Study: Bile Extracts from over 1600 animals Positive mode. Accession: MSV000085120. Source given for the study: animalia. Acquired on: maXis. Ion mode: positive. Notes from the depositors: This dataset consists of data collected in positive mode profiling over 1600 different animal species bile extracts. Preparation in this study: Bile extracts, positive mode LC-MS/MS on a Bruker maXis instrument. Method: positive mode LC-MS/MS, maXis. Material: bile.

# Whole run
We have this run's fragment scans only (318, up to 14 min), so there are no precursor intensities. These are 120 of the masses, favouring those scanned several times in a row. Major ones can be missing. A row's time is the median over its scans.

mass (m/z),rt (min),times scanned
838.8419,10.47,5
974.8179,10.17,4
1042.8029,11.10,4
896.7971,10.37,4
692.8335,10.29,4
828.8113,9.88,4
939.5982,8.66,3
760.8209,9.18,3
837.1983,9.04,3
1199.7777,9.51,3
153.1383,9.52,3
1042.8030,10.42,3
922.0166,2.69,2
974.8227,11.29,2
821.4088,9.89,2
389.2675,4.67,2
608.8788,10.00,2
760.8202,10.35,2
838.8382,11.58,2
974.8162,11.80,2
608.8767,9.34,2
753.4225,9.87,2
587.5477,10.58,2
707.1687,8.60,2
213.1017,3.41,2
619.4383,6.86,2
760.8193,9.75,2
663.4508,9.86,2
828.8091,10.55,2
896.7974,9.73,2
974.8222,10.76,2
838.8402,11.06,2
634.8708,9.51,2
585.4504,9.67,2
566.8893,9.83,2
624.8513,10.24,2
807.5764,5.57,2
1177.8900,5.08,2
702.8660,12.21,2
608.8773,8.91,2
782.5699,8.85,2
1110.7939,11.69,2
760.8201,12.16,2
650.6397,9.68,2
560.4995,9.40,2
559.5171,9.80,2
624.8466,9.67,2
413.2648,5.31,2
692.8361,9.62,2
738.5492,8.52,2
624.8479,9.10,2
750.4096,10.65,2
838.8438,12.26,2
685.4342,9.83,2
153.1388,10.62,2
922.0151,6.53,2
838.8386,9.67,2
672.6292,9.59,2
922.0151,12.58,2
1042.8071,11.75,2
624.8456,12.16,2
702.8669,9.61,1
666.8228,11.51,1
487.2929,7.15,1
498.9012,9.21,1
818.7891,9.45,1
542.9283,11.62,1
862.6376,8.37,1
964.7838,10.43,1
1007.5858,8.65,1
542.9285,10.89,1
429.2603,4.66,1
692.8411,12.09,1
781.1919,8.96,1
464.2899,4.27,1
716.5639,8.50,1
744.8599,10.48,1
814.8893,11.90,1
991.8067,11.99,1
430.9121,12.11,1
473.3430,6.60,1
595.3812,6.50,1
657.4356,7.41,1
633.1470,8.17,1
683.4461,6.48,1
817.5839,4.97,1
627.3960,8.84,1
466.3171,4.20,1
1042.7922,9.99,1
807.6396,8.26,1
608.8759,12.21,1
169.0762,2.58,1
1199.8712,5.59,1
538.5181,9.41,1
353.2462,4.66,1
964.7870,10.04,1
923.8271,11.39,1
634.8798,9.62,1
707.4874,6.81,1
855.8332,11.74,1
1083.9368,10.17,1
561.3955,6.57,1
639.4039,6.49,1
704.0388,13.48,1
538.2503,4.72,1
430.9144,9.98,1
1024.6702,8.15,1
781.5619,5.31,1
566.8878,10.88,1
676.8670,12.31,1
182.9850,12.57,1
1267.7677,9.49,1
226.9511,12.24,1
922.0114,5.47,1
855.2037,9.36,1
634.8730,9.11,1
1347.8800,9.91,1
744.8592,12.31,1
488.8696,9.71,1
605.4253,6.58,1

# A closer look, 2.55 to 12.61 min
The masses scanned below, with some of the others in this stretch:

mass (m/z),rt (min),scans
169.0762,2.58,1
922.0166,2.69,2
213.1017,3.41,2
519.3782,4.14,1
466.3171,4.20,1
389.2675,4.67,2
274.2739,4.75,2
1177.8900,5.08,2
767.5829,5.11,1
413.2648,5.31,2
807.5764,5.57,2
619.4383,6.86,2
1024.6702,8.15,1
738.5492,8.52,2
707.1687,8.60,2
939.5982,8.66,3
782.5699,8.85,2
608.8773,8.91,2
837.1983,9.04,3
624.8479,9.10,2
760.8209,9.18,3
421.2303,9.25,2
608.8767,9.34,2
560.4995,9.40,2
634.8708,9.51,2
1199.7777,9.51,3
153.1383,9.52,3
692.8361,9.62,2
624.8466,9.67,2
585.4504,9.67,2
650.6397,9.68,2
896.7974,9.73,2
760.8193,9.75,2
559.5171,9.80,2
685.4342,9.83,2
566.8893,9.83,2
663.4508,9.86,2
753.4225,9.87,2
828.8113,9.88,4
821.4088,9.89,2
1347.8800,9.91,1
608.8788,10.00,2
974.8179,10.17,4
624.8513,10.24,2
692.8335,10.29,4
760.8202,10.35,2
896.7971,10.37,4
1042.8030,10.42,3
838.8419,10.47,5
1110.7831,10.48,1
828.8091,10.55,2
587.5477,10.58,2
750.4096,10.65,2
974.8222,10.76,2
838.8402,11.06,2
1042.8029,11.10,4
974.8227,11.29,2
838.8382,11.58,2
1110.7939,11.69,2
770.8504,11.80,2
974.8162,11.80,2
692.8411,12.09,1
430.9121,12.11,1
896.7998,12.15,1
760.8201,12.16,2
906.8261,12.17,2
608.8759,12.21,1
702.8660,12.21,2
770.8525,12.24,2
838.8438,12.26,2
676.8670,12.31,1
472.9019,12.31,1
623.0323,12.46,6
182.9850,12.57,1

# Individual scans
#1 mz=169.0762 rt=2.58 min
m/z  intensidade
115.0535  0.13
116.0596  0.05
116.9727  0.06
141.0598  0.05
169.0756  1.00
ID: C11H9N2+; most likely C11H8N2 as [M+H]+. No structure assigned.

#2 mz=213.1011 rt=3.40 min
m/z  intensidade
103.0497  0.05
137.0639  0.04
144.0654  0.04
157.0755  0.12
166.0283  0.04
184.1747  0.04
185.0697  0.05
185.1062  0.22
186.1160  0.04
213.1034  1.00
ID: C13H13N2O+; most likely C13H12N2O as [M+H]+. No structure assigned. Confidence 0.77.
Peak formulas, by exact mass:
m/z 157.0755 C10H9N2+ (loss of C3H4O)
m/z 185.0697 C11H9N2O+ (loss of C2H4)
m/z 185.1062 C12H13N2+ (loss of CO)
m/z 213.1034 precursor

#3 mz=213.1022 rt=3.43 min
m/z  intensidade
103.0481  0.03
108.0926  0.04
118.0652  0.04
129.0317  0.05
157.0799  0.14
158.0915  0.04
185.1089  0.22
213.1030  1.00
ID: C13H13N2O+; most likely C13H12N2O as [M+H]+. No structure assigned.

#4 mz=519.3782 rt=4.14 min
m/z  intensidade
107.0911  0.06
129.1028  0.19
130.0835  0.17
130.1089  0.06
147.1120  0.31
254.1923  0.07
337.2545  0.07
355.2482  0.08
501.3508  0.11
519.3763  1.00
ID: Ion formula probably C30H51N2O5+.

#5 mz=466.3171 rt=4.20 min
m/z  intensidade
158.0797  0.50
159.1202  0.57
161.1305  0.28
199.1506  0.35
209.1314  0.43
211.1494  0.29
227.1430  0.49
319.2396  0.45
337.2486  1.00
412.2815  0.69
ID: Composition C26H44NO6+; not identified further. This scan alone may not settle the call.

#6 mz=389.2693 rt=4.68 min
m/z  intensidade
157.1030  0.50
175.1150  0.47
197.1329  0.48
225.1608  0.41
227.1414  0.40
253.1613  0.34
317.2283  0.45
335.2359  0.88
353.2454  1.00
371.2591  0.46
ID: Composition C24H37O4+; not identified further. This scan alone may not settle the call. Some main peaks are unassigned, so the spectrum may be mixed.

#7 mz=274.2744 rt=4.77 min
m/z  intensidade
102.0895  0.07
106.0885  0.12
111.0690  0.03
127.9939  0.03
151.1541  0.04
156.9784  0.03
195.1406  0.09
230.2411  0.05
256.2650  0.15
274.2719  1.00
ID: Ion formula probably C16H36NO2+.

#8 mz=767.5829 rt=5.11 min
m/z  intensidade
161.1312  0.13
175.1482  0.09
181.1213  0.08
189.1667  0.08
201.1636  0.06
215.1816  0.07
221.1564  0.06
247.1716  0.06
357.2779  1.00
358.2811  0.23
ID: C48H79O7+; most likely C48H78O7 as [M+H]+. No structure assigned. Confidence 0.87.
Peak formulas, by exact mass:
m/z 161.1312 C12H17+
m/z 175.1482 C13H19+
m/z 181.1213 C11H17O2+
m/z 201.1636 C15H21+
m/z 357.2779 C24H37O2+
Chance of each structure for C48H78O7 [M+H]+:
CC(CCC(=O)OC1CCC2(C)C(C1)CC(O)C1C2CCC2(C)C(C(C)CCC(=O)O)CCC12)C1CCC2C3C(O)CC4CC(O)CCC4(C)C3CCC12C, p=0.12
CC(CCC(=O)OC1CCC2(C)C(CCC3C2CC(O)C2(C)C(C(C)CCC(=O)O)CCC32)C1)C1CCC2C3CCC4CC(O)CCC4(C)C3CC(O)C12C, p=0.08
CC(CCC(=O)O)C1CCC2C3C(O)CC4CC(OC(=O)CCC(C)C5CCC6C7CCC8CC(O)CCC8(C)C7CC(O)C56C)CCC4(C)C3CCC12C, p=0.03
CC(CCC(=O)OC1CCC2(C)C(C1)CC(O)C1C2CCC2(C)C(C(C)CCC(=O)O)CCC12)C1CCC2C3CC(O)C4CC(O)CCC4(C)C3CCC12C, p=0.03
CC(CCC(=O)OC1CC2CC(O)CCC2(C)C2CCC3(C)C(C(C)CCC(=O)O)CCC3C12)C1CCC2C3C(O)CC4CC(O)CCC4(C)C3CCC12C, p=0.03
not listed, p=0.71

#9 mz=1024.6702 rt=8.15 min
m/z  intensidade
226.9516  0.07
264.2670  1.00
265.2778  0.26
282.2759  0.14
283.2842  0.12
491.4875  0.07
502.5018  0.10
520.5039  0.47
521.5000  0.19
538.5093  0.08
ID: Tentatively iGb3Cer d18:1/16:0, CCCCCCCCCCCCCC=CC(O)C(COC1OC(CO)C(OC2OC(CO)C(O)C(OC3OC(CO)C(O)C(O)C3O)C2O)C(O)C1O)NC(=O)CCCCCCCCCCCCCCC or a related isomer (C52H97NO18, [M+H]+). Confidence 0.50.
Peak formulas, by exact mass:
m/z 264.2670 C18H34N+
m/z 502.5018 C34H64NO+
Chance of each structure for C52H97NO18 [M+H]+:
iGb3Cer d18:1/16:0, CCCCCCCCCCCCCC=CC(O)C(COC1OC(CO)C(OC2OC(CO)C(O)C(OC3OC(CO)C(O)C(O)C3O)C2O)C(O)C1O)NC(=O)CCCCCCCCCCCCCCC, p=0.20
CCCCCCCCCCCCCC=CC(O)C(COC1OC(CO)C(OC2OC(CO)C(OC3OC(CO)C(O)C(O)C3O)C(O)C2O)C(O)C1O)NC(=O)CCCCCCCCCCCCCCC, p=0.15
CCCCCCCCCCCCCC=CC(O)C(COC1OC(COC2OC(COC3OC(CO)C(O)C(O)C3O)C(O)C(O)C2O)C(O)C(O)C1O)NC(=O)CCCCCCCCCCCCCCC, p=0.08
CCCCCCCCCCCCCCCCCCCCCCCCCC=CC(O)C(COC1OC(CO)C(OC2OC(CO)C(OC3OC(CO)C(O)C(O)C3O)C(O)C2O)C(O)C1O)NC(=O)CCC, p=0.05
CCCCCCCCCCCCCCCCCCCCCCCCC=CC(O)C(COC1OC(CO)C(OC2OC(CO)C(OC3OC(CO)C(O)C(O)C3O)C(O)C2O)C(O)C1O)NC(=O)CCCC, p=0.04
not listed, p=0.48

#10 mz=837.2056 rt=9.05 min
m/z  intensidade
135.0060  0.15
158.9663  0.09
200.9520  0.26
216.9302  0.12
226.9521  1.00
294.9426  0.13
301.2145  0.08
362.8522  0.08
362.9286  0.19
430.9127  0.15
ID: Reads as siloxane background ion. This scan alone may not settle the call. Confidence 0.93.

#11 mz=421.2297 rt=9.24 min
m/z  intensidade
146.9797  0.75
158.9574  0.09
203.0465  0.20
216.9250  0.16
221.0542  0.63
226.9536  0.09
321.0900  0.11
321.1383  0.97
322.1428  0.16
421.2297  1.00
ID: Composition C18H39NaO7P+; not identified further. This scan alone may not settle the call. Some main peaks are unassigned, so the spectrum may be mixed.

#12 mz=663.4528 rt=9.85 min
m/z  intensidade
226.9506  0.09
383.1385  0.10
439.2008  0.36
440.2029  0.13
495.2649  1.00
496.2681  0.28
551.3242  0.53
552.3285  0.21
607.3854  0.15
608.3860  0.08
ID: Level 2: Tris(2,4-di-tert-butylphenyl)phosphate | C42H63O4P | [M+H]+ | CC(C)(C)c1ccc(OP(=O)(Oc2ccc(C(C)(C)C)cc2C(C)(C)C)Oc2ccc(C(C)(C)C)cc2C(C)(C)C)c(C(C)(C)C)c1 A positional isomer or stereoisomer could give the same spectrum.
Peak formulas, by exact mass:
m/z 383.1385 C22H24O4P+
m/z 439.2008 C26H32O4P+
m/z 495.2649 C30H40O4P+
m/z 551.3242 C34H48O4P+

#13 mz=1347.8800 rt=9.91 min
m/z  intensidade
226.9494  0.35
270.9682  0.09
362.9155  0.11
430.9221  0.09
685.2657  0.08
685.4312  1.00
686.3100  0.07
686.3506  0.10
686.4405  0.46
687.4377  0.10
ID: Appears at about the same time as scan 12, and the two masses fit one molecule, C42H63O4P, as [M+H]+ there and [2M+Na]+ here. So this ion is probably C84H126NaO8P2+.

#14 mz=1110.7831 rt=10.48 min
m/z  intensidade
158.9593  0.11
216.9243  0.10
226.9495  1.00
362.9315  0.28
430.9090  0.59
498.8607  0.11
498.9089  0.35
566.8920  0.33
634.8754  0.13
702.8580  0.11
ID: Reads as salt cluster ion. Confidence 0.93.

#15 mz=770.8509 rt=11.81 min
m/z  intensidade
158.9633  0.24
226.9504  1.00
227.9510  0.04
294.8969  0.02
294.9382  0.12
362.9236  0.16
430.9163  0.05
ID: Reads as salt cluster ion. Confidence 0.90.

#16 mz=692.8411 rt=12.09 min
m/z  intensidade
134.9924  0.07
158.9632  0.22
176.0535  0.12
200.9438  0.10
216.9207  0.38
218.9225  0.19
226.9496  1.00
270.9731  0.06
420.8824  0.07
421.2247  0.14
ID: Reads as inorganic or metal-containing ion. Confidence 0.80.

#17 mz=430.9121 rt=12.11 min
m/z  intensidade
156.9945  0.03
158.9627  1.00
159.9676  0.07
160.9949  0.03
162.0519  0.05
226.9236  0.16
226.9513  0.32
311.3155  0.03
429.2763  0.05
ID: Reads as salt cluster ion. Confidence 0.80.

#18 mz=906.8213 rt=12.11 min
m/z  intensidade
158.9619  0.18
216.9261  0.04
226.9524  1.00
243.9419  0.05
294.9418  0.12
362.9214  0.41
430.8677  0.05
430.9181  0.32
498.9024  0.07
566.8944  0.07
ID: Reads as salt cluster ion. Confidence 0.90.

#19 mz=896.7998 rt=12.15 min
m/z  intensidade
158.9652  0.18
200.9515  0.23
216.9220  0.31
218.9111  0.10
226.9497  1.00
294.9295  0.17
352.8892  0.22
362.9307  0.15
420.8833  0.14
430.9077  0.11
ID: Likely salt cluster ion: C12H12O24ClNa14+. Confidence 0.66.

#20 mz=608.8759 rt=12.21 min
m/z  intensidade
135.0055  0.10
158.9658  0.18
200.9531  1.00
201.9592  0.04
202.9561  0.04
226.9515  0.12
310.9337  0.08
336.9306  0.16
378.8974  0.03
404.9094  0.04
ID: Reads as inorganic or metal-containing ion. Confidence 0.80.

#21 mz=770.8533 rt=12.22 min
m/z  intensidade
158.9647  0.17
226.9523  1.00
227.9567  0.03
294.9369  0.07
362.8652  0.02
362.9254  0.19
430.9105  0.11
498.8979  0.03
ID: Reads as salt cluster ion. This scan alone may not settle the call. Confidence 0.87.

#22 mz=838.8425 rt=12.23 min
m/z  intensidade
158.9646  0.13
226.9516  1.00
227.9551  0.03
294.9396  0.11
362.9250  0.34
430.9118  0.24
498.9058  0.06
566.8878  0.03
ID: Reads as salt cluster ion. Confidence 0.89.

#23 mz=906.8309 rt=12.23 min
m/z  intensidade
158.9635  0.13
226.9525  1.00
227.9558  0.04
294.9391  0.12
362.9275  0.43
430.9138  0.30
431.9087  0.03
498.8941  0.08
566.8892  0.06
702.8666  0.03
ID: Reads as salt cluster ion. This scan alone may not settle the call. Confidence 0.83.

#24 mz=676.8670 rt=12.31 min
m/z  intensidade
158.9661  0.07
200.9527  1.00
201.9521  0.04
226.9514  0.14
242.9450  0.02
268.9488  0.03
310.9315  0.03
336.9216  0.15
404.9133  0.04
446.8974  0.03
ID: Reads as inorganic or metal-containing ion. Confidence 0.80.

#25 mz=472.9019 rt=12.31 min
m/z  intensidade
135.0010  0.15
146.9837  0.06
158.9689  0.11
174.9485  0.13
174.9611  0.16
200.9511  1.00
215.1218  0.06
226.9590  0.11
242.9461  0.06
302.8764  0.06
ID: Reads as inorganic or metal-containing ion. Confidence 0.80.

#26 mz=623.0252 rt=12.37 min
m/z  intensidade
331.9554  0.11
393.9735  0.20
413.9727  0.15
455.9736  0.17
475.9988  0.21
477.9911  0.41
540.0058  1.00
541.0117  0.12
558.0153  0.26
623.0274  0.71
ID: Reads as inorganic or metal-containing ion. This scan alone may not settle the call. Confidence 0.78.

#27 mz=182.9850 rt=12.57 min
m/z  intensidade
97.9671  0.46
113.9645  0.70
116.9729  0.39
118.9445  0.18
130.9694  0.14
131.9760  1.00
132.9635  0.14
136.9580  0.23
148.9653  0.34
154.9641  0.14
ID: Reads as inorganic or metal-containing ion. Confidence 0.80.

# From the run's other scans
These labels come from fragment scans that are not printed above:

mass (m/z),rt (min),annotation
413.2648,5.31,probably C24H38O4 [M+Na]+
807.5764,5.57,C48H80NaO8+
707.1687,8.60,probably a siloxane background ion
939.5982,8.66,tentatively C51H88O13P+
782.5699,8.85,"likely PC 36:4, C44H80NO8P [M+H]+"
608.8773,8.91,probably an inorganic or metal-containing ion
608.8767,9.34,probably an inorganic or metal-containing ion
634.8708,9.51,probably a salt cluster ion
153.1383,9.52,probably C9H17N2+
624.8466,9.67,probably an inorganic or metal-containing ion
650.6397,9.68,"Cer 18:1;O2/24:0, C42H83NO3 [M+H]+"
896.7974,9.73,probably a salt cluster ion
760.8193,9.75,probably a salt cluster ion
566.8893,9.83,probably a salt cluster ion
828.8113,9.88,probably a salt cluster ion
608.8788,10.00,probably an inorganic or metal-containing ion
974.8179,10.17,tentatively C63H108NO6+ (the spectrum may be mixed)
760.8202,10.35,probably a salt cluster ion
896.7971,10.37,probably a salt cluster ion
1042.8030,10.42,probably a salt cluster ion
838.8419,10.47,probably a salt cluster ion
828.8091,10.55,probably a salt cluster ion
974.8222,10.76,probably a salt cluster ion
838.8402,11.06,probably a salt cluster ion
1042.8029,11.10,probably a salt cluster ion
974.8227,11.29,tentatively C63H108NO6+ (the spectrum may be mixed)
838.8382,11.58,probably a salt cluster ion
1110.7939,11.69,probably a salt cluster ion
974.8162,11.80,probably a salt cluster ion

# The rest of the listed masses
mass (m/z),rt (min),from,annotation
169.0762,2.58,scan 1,probably C11H8N2 [M+H]+
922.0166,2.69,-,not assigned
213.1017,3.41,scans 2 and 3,probably C13H12N2O [M+H]+
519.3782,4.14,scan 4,tentatively C30H51N2O5+
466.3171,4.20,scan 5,probably C26H44NO6+
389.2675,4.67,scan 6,probably C24H37O4+ (the spectrum may be mixed)
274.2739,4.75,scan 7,tentatively C16H36NO2+
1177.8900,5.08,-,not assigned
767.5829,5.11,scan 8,probably C48H78O7 [M+H]+
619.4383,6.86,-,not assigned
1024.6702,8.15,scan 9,"tentatively iGb3Cer d18:1/16:0 or an isomer, C52H97NO18 [M+H]+"
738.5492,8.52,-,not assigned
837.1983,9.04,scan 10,probably a siloxane background ion
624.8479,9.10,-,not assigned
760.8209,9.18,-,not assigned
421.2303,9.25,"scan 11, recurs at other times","probably C18H39NaO7P+ (the spectrum may be mixed) (perhaps background, or a peak's tail)"
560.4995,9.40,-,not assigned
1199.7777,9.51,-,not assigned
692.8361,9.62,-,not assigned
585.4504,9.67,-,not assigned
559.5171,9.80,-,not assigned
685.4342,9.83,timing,"probably [M+Na]+ of the molecule that gives 663.4508 (putatively Tris(2,4-di-tert-butylphenyl)phosphate), usually a lab contaminant"
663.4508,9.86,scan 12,"putatively Tris(2,4-di-tert-butylphenyl)phosphate, C42H63O4P [M+H]+, usually a lab contaminant"
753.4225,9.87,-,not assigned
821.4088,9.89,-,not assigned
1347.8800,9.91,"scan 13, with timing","probably [2M+Na]+ of the molecule that gives 663.4508 (putatively Tris(2,4-di-tert-butylphenyl)phosphate), usually a lab contaminant"
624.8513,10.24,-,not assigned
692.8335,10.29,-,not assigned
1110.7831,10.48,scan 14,probably a salt cluster ion
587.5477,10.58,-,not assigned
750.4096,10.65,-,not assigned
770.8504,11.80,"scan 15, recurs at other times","probably a salt cluster ion (perhaps background, or a peak's tail)"
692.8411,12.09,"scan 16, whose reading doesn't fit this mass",not assigned
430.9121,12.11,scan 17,probably a salt cluster ion
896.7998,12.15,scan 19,probably a salt cluster ion
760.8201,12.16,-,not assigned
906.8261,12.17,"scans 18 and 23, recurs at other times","probably a salt cluster ion (perhaps background, or a peak's tail)"
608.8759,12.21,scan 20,probably an inorganic or metal-containing ion
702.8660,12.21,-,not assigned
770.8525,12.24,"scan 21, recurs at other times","probably a salt cluster ion (perhaps background, or a peak's tail)"
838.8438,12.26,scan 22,probably a salt cluster ion
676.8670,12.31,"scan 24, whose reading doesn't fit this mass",not assigned
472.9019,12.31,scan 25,probably an inorganic or metal-containing ion
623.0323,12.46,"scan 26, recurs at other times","probably an inorganic or metal-containing ion (perhaps background, or a peak's tail)"
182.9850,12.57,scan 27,probably an inorganic or metal-containing ion

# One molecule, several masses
- At 9.86 min, 3 masses probably come from one molecule, putatively Tris(2,4-di-tert-butylphenyl)phosphate (C42H63O4P), usually a lab contaminant: 663.4508 [M+H]+, 685.4342 [M+Na]+ and 1347.8800 [2M+Na]+.